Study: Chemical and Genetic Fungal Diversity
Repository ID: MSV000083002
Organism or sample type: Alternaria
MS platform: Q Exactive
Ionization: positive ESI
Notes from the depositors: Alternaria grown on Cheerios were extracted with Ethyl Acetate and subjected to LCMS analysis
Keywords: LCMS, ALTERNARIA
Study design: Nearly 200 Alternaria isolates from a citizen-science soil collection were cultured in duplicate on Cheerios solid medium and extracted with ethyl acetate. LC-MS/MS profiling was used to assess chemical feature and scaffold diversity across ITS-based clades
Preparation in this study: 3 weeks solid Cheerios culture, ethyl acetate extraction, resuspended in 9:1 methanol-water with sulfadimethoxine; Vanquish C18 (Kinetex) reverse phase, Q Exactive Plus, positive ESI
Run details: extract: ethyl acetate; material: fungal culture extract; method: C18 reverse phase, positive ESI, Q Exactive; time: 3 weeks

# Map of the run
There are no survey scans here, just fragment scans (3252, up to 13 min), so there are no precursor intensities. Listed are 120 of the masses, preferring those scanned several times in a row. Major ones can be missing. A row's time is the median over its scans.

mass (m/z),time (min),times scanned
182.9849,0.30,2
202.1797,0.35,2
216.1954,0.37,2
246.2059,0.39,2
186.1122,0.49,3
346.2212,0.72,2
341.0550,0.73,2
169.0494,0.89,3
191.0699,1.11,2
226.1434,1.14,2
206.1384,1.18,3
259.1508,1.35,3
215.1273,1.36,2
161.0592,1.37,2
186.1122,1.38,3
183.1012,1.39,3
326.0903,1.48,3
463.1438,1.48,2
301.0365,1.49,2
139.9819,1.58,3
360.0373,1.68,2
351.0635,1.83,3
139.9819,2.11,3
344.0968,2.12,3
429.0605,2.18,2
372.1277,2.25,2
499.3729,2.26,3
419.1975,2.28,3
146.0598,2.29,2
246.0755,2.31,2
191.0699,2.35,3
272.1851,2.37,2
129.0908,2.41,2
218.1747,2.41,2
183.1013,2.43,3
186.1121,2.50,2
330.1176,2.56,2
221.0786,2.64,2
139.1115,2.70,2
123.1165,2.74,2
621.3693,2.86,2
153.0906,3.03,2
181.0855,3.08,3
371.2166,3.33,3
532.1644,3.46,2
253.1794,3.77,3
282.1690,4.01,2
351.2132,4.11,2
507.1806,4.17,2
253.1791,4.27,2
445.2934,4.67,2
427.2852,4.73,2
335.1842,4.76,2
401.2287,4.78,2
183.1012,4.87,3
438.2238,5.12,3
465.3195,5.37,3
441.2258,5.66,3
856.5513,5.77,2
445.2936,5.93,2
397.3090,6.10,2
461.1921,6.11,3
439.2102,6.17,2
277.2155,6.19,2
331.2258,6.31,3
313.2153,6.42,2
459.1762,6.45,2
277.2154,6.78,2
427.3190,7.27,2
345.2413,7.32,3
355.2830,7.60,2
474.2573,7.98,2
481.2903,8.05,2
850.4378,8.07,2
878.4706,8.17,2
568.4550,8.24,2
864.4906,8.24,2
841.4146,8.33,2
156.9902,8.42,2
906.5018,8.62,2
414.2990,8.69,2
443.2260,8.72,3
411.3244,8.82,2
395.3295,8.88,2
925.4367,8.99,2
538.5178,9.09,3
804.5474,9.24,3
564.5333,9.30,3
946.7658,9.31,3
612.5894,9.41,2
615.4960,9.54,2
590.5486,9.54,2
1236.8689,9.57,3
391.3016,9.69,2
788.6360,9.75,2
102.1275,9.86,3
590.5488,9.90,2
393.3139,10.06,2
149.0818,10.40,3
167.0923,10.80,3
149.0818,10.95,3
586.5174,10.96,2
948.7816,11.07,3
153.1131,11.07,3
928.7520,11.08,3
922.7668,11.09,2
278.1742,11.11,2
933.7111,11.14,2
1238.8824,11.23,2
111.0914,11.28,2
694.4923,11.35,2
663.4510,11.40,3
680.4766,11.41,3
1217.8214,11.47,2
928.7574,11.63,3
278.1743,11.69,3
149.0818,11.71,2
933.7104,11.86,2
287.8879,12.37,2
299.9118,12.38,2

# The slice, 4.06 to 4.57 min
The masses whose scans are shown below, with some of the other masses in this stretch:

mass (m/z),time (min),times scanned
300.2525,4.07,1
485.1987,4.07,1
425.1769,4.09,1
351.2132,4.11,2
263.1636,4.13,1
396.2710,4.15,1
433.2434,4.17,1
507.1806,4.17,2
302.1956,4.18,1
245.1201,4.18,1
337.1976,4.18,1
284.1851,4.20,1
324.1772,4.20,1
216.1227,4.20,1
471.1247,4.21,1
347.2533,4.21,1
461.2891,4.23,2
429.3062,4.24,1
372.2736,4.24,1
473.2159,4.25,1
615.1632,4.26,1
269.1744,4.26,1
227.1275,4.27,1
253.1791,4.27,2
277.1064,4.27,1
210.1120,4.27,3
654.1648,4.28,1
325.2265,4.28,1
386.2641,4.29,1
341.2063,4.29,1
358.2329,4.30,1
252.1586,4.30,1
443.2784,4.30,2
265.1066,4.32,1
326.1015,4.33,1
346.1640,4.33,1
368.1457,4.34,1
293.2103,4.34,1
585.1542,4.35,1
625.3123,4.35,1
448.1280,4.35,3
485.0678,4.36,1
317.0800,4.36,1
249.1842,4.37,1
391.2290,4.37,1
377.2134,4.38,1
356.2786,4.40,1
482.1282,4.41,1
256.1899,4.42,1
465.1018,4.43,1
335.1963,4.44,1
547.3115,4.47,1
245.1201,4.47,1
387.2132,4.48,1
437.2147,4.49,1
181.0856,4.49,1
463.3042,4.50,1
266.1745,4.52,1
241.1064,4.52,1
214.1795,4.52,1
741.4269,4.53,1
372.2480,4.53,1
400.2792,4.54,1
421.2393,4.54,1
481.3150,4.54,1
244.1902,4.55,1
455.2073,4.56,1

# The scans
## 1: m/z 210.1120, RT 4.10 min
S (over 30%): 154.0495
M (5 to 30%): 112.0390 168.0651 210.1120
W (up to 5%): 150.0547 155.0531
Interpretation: C11H16NO3+; most likely C11H15NO3 as [M+H]+. No structure assigned. Estimated probability 0.88.
Peaks:
  210.1120 C11H16NO3+ precursor
  168.0651 C8H10NO3+
  154.0495 C7H8NO3+
  150.0547 C8H8NO2+
  112.0390 C5H6NO2+

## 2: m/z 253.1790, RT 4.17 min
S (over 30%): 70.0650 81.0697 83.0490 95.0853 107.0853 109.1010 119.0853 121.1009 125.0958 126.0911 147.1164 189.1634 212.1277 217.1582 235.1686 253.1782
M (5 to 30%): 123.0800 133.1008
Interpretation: Neutral losses: H2O to 235.1686, 2 H2O to 217.1582, CH2O2 + H2O to 189.1634. Fragments with one fitting formula: 147.1164 C11H15+, 133.1008 C10H13+, 125.0958 C8H13O+, 123.0800 C8H11O+, 119.0853 C9H11+, 109.1010 C8H13+, 107.0853 C8H11+, 95.0853 C7H11+, 83.0490 C5H7O+, 81.0697 C6H9+. Formula: undetermined. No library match.

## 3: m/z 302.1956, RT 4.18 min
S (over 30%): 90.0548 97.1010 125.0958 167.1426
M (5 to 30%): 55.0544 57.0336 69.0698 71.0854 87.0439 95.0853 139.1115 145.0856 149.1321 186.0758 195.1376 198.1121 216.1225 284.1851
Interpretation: C15H28NO5+; most likely C15H27NO5 as [M+H]+. No structure assigned. Estimated probability 0.98. Likely class: Carboxylic acids and derivatives.
Peaks:
  284.1851 C15H26NO4+
  216.1225 C10H18NO4+
  198.1121 C10H16NO3+
  195.1376 C12H19O2+
  186.0758 C8H12NO4+
  167.1426 C11H19O+
  149.1321 C11H17+
  145.0856 C7H13O3+
  139.1115 C9H15O+
  125.0958 C8H13O+
  97.1010 C7H13+
  95.0853 C7H11+
  90.0548 C3H8NO2+
  87.0439 C4H7O2+
  71.0854 C5H11+
  69.0698 C5H9+
  57.0336 C3H5O+
  55.0544 C4H7+

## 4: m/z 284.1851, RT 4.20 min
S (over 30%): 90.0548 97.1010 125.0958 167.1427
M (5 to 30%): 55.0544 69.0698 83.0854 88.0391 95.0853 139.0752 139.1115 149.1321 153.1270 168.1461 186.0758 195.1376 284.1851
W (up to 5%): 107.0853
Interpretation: Appears at about the same time as scan 3, and together they fit one molecule, C15H27NO5, as [M+H]+ there and [M+H-H2O]+ here. That would make the ion C15H26NO4+.
Peaks:
  284.1851 C15H26NO4+ precursor
  195.1376 C12H19O2+
  186.0758 C8H12NO4+
  167.1427 C11H19O+
  153.1270 C10H17O+
  149.1321 C11H17+
  139.1115 C9H15O+
  139.0752 C8H11O2+
  125.0958 C8H13O+
  107.0853 C8H11+
  97.1010 C7H13+
  95.0853 C7H11+
  90.0548 C3H8NO2+
  88.0391 C3H6NO2+
  83.0854 C6H11+
  69.0698 C5H9+
  55.0544 C4H7+

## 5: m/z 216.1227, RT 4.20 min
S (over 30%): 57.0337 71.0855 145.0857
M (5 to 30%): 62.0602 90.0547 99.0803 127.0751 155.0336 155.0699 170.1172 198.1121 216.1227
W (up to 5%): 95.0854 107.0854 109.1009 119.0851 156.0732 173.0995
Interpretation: Composition C10H18NO4+; not identified further. Estimated probability 1.00. Likely class: Carboxylic acids and derivatives.
Peaks:
  216.1227 C10H18NO4+ precursor
  198.1121 C10H16NO3+
  170.1172 C9H16NO2+
  155.0699 C8H11O3+
  145.0857 C7H13O3+
  127.0751 C7H11O2+
  99.0803 C6H11O+
  95.0854 C7H11+
  90.0547 C3H8NO2+
  71.0855 C5H11+
  62.0602 C2H8NO+
  57.0337 C3H5O+

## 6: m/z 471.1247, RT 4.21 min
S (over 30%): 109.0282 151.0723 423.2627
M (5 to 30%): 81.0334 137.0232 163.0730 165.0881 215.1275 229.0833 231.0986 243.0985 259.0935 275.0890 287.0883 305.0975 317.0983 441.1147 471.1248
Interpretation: Best ion formula, uncertain: C22H24NaO10+. Estimated probability 0.59.
Peaks:
  471.1248 C22H24NaO10+ precursor
  441.1147 C21H22NaO9+
  317.0983 C15H18NaO6+
  287.0883 C14H16NaO5+
  275.0890 C13H16NaO5+
  259.0935 C13H16NaO4+
  243.0985 C13H16NaO3+
  231.0986 C12H16NaO3+
  229.0833 C12H14NaO3+
  215.1275 C11H19O4+
  165.0881 C8H14NaO2+
  163.0730 C8H12NaO2+
  151.0723 C7H12NaO2+
  137.0232 C7H5O3+
  109.0282 C6H5O2+
  81.0334 C5H5O+

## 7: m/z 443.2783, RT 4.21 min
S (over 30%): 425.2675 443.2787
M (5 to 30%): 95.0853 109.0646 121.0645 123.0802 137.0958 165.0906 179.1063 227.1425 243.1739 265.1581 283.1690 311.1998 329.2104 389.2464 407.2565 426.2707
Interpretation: Composition C27H39O5+; not identified further. Estimated probability 1.00.
Peaks:
  443.2787 C27H39O5+ precursor
  425.2675 C27H37O4+
  407.2565 C27H35O3+
  389.2464 C27H33O2+
  329.2104 C21H29O3+
  311.1998 C21H27O2+
  283.1690 C19H23O2+
  265.1581 C19H21O+
  243.1739 C17H23O+
  227.1425 C16H19O+
  179.1063 C11H15O2+
  165.0906 C10H13O2+
  137.0958 C9H13O+
  123.0802 C8H11O+
  121.0645 C8H9O+
  109.0646 C7H9O+
  95.0853 C7H11+

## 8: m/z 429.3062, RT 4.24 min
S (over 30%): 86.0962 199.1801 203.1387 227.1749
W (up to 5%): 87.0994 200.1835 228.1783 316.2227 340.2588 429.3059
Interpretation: C21H41N4O5+; most likely C21H40N4O5 as [M+H]+. No structure assigned. Estimated probability 0.99. Likely class: Polypeptides.
Peaks:
  429.3059 C21H41N4O5+ precursor
  227.1749 C12H23N2O2+
  203.1387 C9H19N2O3+
  199.1801 C11H23N2O+
  86.0962 C5H12N+

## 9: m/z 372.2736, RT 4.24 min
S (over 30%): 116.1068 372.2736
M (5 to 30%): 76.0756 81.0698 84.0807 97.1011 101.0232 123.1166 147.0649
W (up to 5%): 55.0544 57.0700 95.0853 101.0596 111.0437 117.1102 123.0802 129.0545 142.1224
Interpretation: C20H38NO5+; most likely C20H37NO5 as [M+H]+. No structure assigned. Estimated probability 0.89. Likely class: Fatty Acyls.
Chance of each structure for C20H37NO5 [M+H]+:
  CCOC(=O)CCCCC(=O)OC1CC(C)(C)N(CCOC)C(C)(C)C1 (in silico): 0.13
  something else: 0.87
Peaks:
  372.2736 C20H38NO5+ precursor
  147.0649 C6H11O4+
  142.1224 C8H16NO+
  129.0545 C6H9O3+
  123.1166 C9H15+
  116.1068 C6H14NO+
  101.0596 C5H9O2+
  101.0232 C4H5O3+
  97.1011 C7H13+
  84.0807 C5H10N+
  81.0698 C6H9+
  76.0756 C3H10NO+

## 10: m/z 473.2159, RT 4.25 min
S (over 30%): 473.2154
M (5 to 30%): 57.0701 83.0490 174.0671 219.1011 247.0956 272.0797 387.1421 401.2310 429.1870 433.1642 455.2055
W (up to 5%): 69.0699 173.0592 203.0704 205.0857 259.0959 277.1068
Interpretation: Composition C26H33O8+; not identified further. Estimated probability 0.94.
Peaks:
  473.2154 C26H33O8+ precursor
  455.2055 C26H31O7+
  401.2310 C24H33O5+
  387.1421 C21H23O7+
  277.1068 C15H17O5+
  259.0959 C15H15O4+
  247.0956 C14H15O4+
  219.1011 C13H15O3+
  205.0857 C12H13O3+
  203.0704 C12H11O3+
  174.0671 C11H10O2+•
  173.0592 C11H9O2+
  83.0490 C5H7O+
  69.0699 C5H9+
  57.0701 C4H9+

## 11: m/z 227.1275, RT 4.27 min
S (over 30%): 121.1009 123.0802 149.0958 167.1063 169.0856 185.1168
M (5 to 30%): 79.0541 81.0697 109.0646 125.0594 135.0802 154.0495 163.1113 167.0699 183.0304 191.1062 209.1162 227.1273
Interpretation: Composition C12H19O4+; not identified further. Estimated probability 1.00.
Peaks:
  227.1273 C12H19O4+ precursor
  209.1162 C12H17O3+
  191.1062 C12H15O2+
  185.1168 C10H17O3+
  169.0856 C9H13O3+
  167.1063 C10H15O2+
  167.0699 C9H11O3+
  163.1113 C11H15O+
  149.0958 C10H13O+
  135.0802 C9H11O+
  125.0594 C7H9O2+
  123.0802 C8H11O+
  109.0646 C7H9O+
  81.0697 C6H9+
  79.0541 C6H7+

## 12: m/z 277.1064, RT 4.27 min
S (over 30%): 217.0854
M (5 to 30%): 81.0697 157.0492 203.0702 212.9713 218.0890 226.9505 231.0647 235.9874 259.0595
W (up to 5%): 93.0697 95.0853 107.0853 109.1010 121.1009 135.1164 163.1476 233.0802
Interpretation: C15H17O5+; most likely C15H16O5 as [M+H]+. No structure assigned. Estimated probability 0.92.
Peaks:
  231.0647 C13H11O4+
  217.0854 C13H13O3+
  203.0702 C12H11O3+
  157.0492 C7H9O4+
  107.0853 C8H11+
  95.0853 C7H11+
  93.0697 C7H9+
  81.0697 C6H9+

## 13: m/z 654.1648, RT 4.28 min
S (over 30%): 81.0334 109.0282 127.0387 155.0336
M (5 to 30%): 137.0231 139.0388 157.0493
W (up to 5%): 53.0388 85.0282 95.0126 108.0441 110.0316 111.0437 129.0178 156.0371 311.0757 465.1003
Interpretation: Best ion formula, uncertain: C28H32NO17+. Estimated probability 0.63.
Peaks:
  311.0757 C14H15O8+
  157.0493 C7H9O4+
  155.0336 C7H7O4+
  139.0388 C7H7O3+
  137.0231 C7H5O3+
  127.0387 C6H7O3+
  109.0282 C6H5O2+
  81.0334 C5H5O+

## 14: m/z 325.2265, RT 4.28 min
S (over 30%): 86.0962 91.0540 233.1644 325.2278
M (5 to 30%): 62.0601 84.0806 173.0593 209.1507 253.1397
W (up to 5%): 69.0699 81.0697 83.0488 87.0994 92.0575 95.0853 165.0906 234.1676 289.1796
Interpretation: Tentative: Denatonium (C21H29N2O, [M]+), N(C(=O)C[N+](CC)(CC)Cc1ccccc1)c1c(C)cccc1C, or a close isomer. Compound class: Carboxylic acids and derivatives.
Peaks:
  325.2278 C21H29N2O+ precursor
  233.1644 C14H21N2O+
  91.0540 C7H7+
  86.0962 C5H12N+
  84.0806 C5H10N+

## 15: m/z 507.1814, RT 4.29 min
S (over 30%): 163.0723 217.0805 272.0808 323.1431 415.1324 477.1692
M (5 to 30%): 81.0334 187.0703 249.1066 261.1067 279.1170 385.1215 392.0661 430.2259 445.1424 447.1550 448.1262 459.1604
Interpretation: Fragments with one fitting formula: 81.0334 C5H5O+. Formula: undetermined. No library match.

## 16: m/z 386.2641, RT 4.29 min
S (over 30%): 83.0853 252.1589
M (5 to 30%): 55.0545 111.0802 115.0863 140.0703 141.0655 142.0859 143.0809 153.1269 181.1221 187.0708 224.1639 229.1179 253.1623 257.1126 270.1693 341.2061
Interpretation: Composition C19H36N3O5+; not identified further. Estimated probability 0.94.
Peaks:
  341.2061 C17H29N2O5+
  270.1693 C14H24NO4+
  257.1126 C11H17N2O5+
  252.1589 C14H22NO3+
  229.1179 C10H17N2O4+
  224.1639 C13H22NO2+
  187.0708 C7H11N2O4+
  181.1221 C11H17O2+
  153.1269 C10H17O+
  143.0809 C6H11N2O2+
  142.0859 C7H12NO2+
  141.0655 C6H9N2O2+
  140.0703 C7H10NO2+
  115.0863 C5H11N2O+
  111.0802 C7H11O+
  83.0853 C6H11+
  55.0545 C4H7+

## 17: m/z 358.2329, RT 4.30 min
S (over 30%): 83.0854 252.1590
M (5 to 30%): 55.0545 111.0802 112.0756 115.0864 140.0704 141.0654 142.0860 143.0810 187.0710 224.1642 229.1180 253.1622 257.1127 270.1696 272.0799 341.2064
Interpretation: C17H32N3O5+; most likely C17H28N2O5 as [M+NH4]+. No structure assigned. Estimated probability 0.81.
Peaks:
  341.2064 C17H29N2O5+
  270.1696 C14H24NO4+
  257.1127 C11H17N2O5+
  252.1590 C14H22NO3+
  229.1180 C10H17N2O4+
  224.1642 C13H22NO2+
  187.0710 C7H11N2O4+
  143.0810 C6H11N2O2+
  142.0860 C7H12NO2+
  141.0654 C6H9N2O2+
  140.0704 C7H10NO2+
  115.0864 C5H11N2O+
  112.0756 C6H10NO+
  111.0802 C7H11O+
  83.0854 C6H11+
  55.0545 C4H7+

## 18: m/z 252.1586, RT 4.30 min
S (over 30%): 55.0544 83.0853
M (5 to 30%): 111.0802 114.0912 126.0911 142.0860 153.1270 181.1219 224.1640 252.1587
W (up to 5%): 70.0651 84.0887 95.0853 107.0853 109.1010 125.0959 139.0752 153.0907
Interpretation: Composition C14H22NO3+; not identified further. Estimated probability 0.99.
Peaks:
  252.1587 C14H22NO3+ precursor
  224.1640 C13H22NO2+
  181.1219 C11H17O2+
  153.1270 C10H17O+
  142.0860 C7H12NO2+
  126.0911 C7H12NO+
  125.0959 C8H13O+
  114.0912 C6H12NO+
  111.0802 C7H11O+
  95.0853 C7H11+
  83.0853 C6H11+
  55.0544 C4H7+

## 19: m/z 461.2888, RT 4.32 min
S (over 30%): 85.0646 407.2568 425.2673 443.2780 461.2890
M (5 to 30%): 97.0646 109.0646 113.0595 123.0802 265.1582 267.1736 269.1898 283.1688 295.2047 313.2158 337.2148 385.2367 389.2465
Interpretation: Composition C27H41O6+; not identified further. Estimated probability 1.00.
Peaks:
  461.2890 C27H41O6+ precursor
  443.2780 C27H39O5+
  425.2673 C27H37O4+
  407.2568 C27H35O3+
  389.2465 C27H33O2+
  385.2367 C24H33O4+
  313.2158 C21H29O2+
  295.2047 C21H27O+
  283.1688 C19H23O2+
  269.1898 C19H25O+
  267.1736 C19H23O+
  123.0802 C8H11O+
  113.0595 C6H9O2+
  109.0646 C7H9O+
  97.0646 C6H9O+
  85.0646 C5H9O+

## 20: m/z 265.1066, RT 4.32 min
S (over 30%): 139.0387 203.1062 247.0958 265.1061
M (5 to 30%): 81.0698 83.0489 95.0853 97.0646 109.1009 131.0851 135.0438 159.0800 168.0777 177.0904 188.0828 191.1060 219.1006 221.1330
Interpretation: Composition C14H17O5+; not identified further. Estimated probability 1.00.
Peaks:
  265.1061 C14H17O5+ precursor
  247.0958 C14H15O4+
  219.1006 C13H15O3+
  203.1062 C13H15O2+
  191.1060 C12H15O2+
  177.0904 C11H13O2+
  159.0800 C11H11O+
  139.0387 C7H7O3+
  135.0438 C8H7O2+
  131.0851 C10H11+
  109.1009 C8H13+
  97.0646 C6H9O+
  95.0853 C7H11+
  83.0489 C5H7O+
  81.0698 C6H9+

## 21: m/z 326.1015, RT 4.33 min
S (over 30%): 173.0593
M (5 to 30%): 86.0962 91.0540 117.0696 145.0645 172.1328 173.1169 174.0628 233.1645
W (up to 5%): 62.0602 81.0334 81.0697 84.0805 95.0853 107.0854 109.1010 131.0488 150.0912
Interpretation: Composition C18H16NO5+; not identified further. Estimated probability 1.00. Likely class: Benzene and substituted derivatives.
Peaks:
  173.0593 C11H9O2+
  145.0645 C10H9O+
  117.0696 C9H9+
  91.0540 C7H7+

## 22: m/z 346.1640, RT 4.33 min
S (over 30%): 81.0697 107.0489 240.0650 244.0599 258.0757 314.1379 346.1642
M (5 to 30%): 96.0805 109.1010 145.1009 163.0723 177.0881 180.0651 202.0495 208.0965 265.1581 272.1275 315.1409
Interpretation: Best ion formula, uncertain: C19H24NO5+. This scan alone may not settle the call. Estimated probability 0.86.
Peaks:
  346.1642 C19H24NO5+ precursor
  314.1379 C18H20NO4+
  272.1275 C16H18NO3+
  258.0757 C14H12NO4+
  244.0599 C13H10NO4+
  208.0965 C11H14NO3+
  202.0495 C11H8NO3+
  180.0651 C9H10NO3+
  145.1009 C11H13+
  109.1010 C8H13+
  107.0489 C7H7O+
  96.0805 C6H10N+
  81.0697 C6H9+

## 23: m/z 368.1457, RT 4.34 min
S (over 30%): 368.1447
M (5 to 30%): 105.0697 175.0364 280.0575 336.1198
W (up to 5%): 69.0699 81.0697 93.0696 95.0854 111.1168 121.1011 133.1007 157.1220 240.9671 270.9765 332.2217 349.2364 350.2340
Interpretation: Best ion formula, uncertain: C19H23NNaO5+. Another ion of the same compound would help confirm this. Estimated probability 0.54.
Peaks:
  368.1447 C19H23NNaO5+ precursor
  336.1198 C18H19NNaO4+
  280.0575 C14H11NNaO4+
  175.0364 C8H8NaO3+
  157.1220 C9H17O2+
  133.1007 C10H13+
  111.1168 C8H15+
  105.0697 C8H9+
  95.0854 C7H11+
  93.0696 C7H9+
  81.0697 C6H9+
  69.0699 C5H9+

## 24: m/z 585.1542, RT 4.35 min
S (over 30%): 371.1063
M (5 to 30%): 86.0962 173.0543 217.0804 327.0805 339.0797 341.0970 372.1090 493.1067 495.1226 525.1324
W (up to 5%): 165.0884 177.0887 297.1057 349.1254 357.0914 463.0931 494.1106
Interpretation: Neutral losses: C2H4O2 to 525.1324. Fragments with one fitting formula: 86.0962 C5H12N+. Formula: undetermined. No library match.

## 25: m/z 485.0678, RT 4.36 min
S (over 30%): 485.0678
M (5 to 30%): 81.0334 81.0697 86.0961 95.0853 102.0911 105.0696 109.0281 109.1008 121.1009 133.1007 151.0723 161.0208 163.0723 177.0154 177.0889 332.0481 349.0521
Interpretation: Fragments with one fitting formula: 133.1007 C10H13+, 109.1008 C8H13+, 109.0281 C6H5O2+, 105.0696 C8H9+, 102.0911 C5H12NO+, 95.0853 C7H11+, 86.0961 C5H12N+, 81.0697 C6H9+, 81.0334 C5H5O+. Often a marker: 86.0961 (leucine or isoleucine immonium); isomers are possible. Formula: undetermined. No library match.

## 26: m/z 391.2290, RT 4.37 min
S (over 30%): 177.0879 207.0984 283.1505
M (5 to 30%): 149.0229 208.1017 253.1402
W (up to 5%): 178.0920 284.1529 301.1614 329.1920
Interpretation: Putatively Hexa(methoxymethyl)melamine (C15H30N6O6, [M+H]+): COCN(COC)c1nc(N(COC)COC)nc(N(COC)COC)n1. Belongs to Organonitrogen compounds.
Peaks:
  329.1920 C13H25N6O4+
  301.1614 C11H21N6O4+
  207.0984 C8H11N6O+
  177.0879 C7H9N6+

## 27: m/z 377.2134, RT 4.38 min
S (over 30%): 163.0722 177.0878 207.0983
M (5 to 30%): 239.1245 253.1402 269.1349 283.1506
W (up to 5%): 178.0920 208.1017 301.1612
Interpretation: C14H28N6O6, [M+H]+, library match (level 2). SMILES COCN(CO)c1nc(N(COC)COC)nc(N(COC)COC)n1.
Peaks:
  301.1612 C11H21N6O4+
  283.1506 C11H19N6O3+
  207.0983 C8H11N6O+
  177.0878 C7H9N6+
  163.0722 C6H7N6+

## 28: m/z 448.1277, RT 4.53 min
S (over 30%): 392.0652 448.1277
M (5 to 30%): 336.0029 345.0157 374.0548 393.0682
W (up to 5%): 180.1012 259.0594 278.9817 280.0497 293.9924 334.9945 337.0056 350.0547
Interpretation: Likely metal adduct ion. Estimated probability 0.50.

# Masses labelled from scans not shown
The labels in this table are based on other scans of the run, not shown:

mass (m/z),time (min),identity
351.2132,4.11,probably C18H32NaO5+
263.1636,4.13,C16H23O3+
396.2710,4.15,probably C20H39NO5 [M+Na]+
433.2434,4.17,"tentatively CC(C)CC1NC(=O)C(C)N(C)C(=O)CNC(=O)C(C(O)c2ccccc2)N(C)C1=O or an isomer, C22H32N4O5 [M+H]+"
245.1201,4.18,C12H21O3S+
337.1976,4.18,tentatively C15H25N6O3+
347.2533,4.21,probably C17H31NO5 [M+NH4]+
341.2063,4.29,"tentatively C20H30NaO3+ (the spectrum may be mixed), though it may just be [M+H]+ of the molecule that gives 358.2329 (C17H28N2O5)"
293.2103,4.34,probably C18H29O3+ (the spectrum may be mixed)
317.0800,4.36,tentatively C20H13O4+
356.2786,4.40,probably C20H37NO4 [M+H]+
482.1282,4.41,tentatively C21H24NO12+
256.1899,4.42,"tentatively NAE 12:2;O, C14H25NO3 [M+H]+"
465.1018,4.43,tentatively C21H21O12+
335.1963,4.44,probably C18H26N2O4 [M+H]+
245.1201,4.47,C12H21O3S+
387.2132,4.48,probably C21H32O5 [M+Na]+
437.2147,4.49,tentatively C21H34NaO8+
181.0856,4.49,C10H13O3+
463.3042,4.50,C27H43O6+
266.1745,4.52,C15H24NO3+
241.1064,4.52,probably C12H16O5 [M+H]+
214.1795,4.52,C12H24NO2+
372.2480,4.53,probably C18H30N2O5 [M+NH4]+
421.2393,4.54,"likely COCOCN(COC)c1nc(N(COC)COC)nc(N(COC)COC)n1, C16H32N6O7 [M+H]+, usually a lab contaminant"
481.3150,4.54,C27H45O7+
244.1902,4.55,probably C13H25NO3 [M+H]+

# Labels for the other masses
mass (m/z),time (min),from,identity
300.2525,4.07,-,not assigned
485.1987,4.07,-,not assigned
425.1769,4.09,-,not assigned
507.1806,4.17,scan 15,not assigned
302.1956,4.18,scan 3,probably C15H27NO5 [M+H]+
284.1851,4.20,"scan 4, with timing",probably [M+H-H2O]+ of the molecule that gives 302.1956 (C15H27NO5)
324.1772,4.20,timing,probably [M+Na]+ of the molecule that gives 302.1956 (C15H27NO5)
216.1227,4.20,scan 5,C10H18NO4+
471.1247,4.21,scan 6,tentatively C22H24NaO10+
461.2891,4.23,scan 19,C27H41O6+
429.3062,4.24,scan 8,probably C21H40N4O5 [M+H]+
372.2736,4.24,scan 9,probably C20H37NO5 [M+H]+
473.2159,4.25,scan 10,C26H33O8+
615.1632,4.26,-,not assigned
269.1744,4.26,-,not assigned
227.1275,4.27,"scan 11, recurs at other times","C12H19O4+ (perhaps background, or a peak's tail)"
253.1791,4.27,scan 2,not assigned
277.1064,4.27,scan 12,probably C15H16O5 [M+H]+
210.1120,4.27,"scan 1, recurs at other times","probably C11H15NO3 [M+H]+ (perhaps background, or a peak's tail)"
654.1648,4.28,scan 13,tentatively C28H32NO17+
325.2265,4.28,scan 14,"tentatively Denatonium or an isomer, C21H29N2O [M]+, usually a lab contaminant"
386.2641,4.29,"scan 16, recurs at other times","C19H36N3O5+ (perhaps background, or a peak's tail)"
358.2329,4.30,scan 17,probably C17H28N2O5 [M+NH4]+
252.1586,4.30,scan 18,C14H22NO3+
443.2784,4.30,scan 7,C27H39O5+
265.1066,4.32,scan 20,C14H17O5+
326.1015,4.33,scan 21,C18H16NO5+
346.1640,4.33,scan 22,tentatively C19H24NO5+
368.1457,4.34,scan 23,tentatively C19H23NNaO5+
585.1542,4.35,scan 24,not assigned
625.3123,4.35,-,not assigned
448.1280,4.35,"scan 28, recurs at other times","probably a metal adduct ion (perhaps background, or a peak's tail)"
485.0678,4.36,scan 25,not assigned
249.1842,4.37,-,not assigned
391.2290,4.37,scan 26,"putatively Hexa(methoxymethyl)melamine, C15H30N6O6 [M+H]+, usually a lab contaminant"
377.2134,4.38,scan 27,"putatively COCN(CO)c1nc(N(COC)COC)nc(N(COC)COC)n1, C14H28N6O6 [M+H]+, usually a lab contaminant"
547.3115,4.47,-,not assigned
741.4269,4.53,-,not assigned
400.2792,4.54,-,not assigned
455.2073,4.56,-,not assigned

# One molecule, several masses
- At 4.18 min, 3 masses probably come from one molecule, C15H27NO5: 302.1956 [M+H]+, 324.1772 [M+Na]+ and 284.1851 [M+H-H2O]+.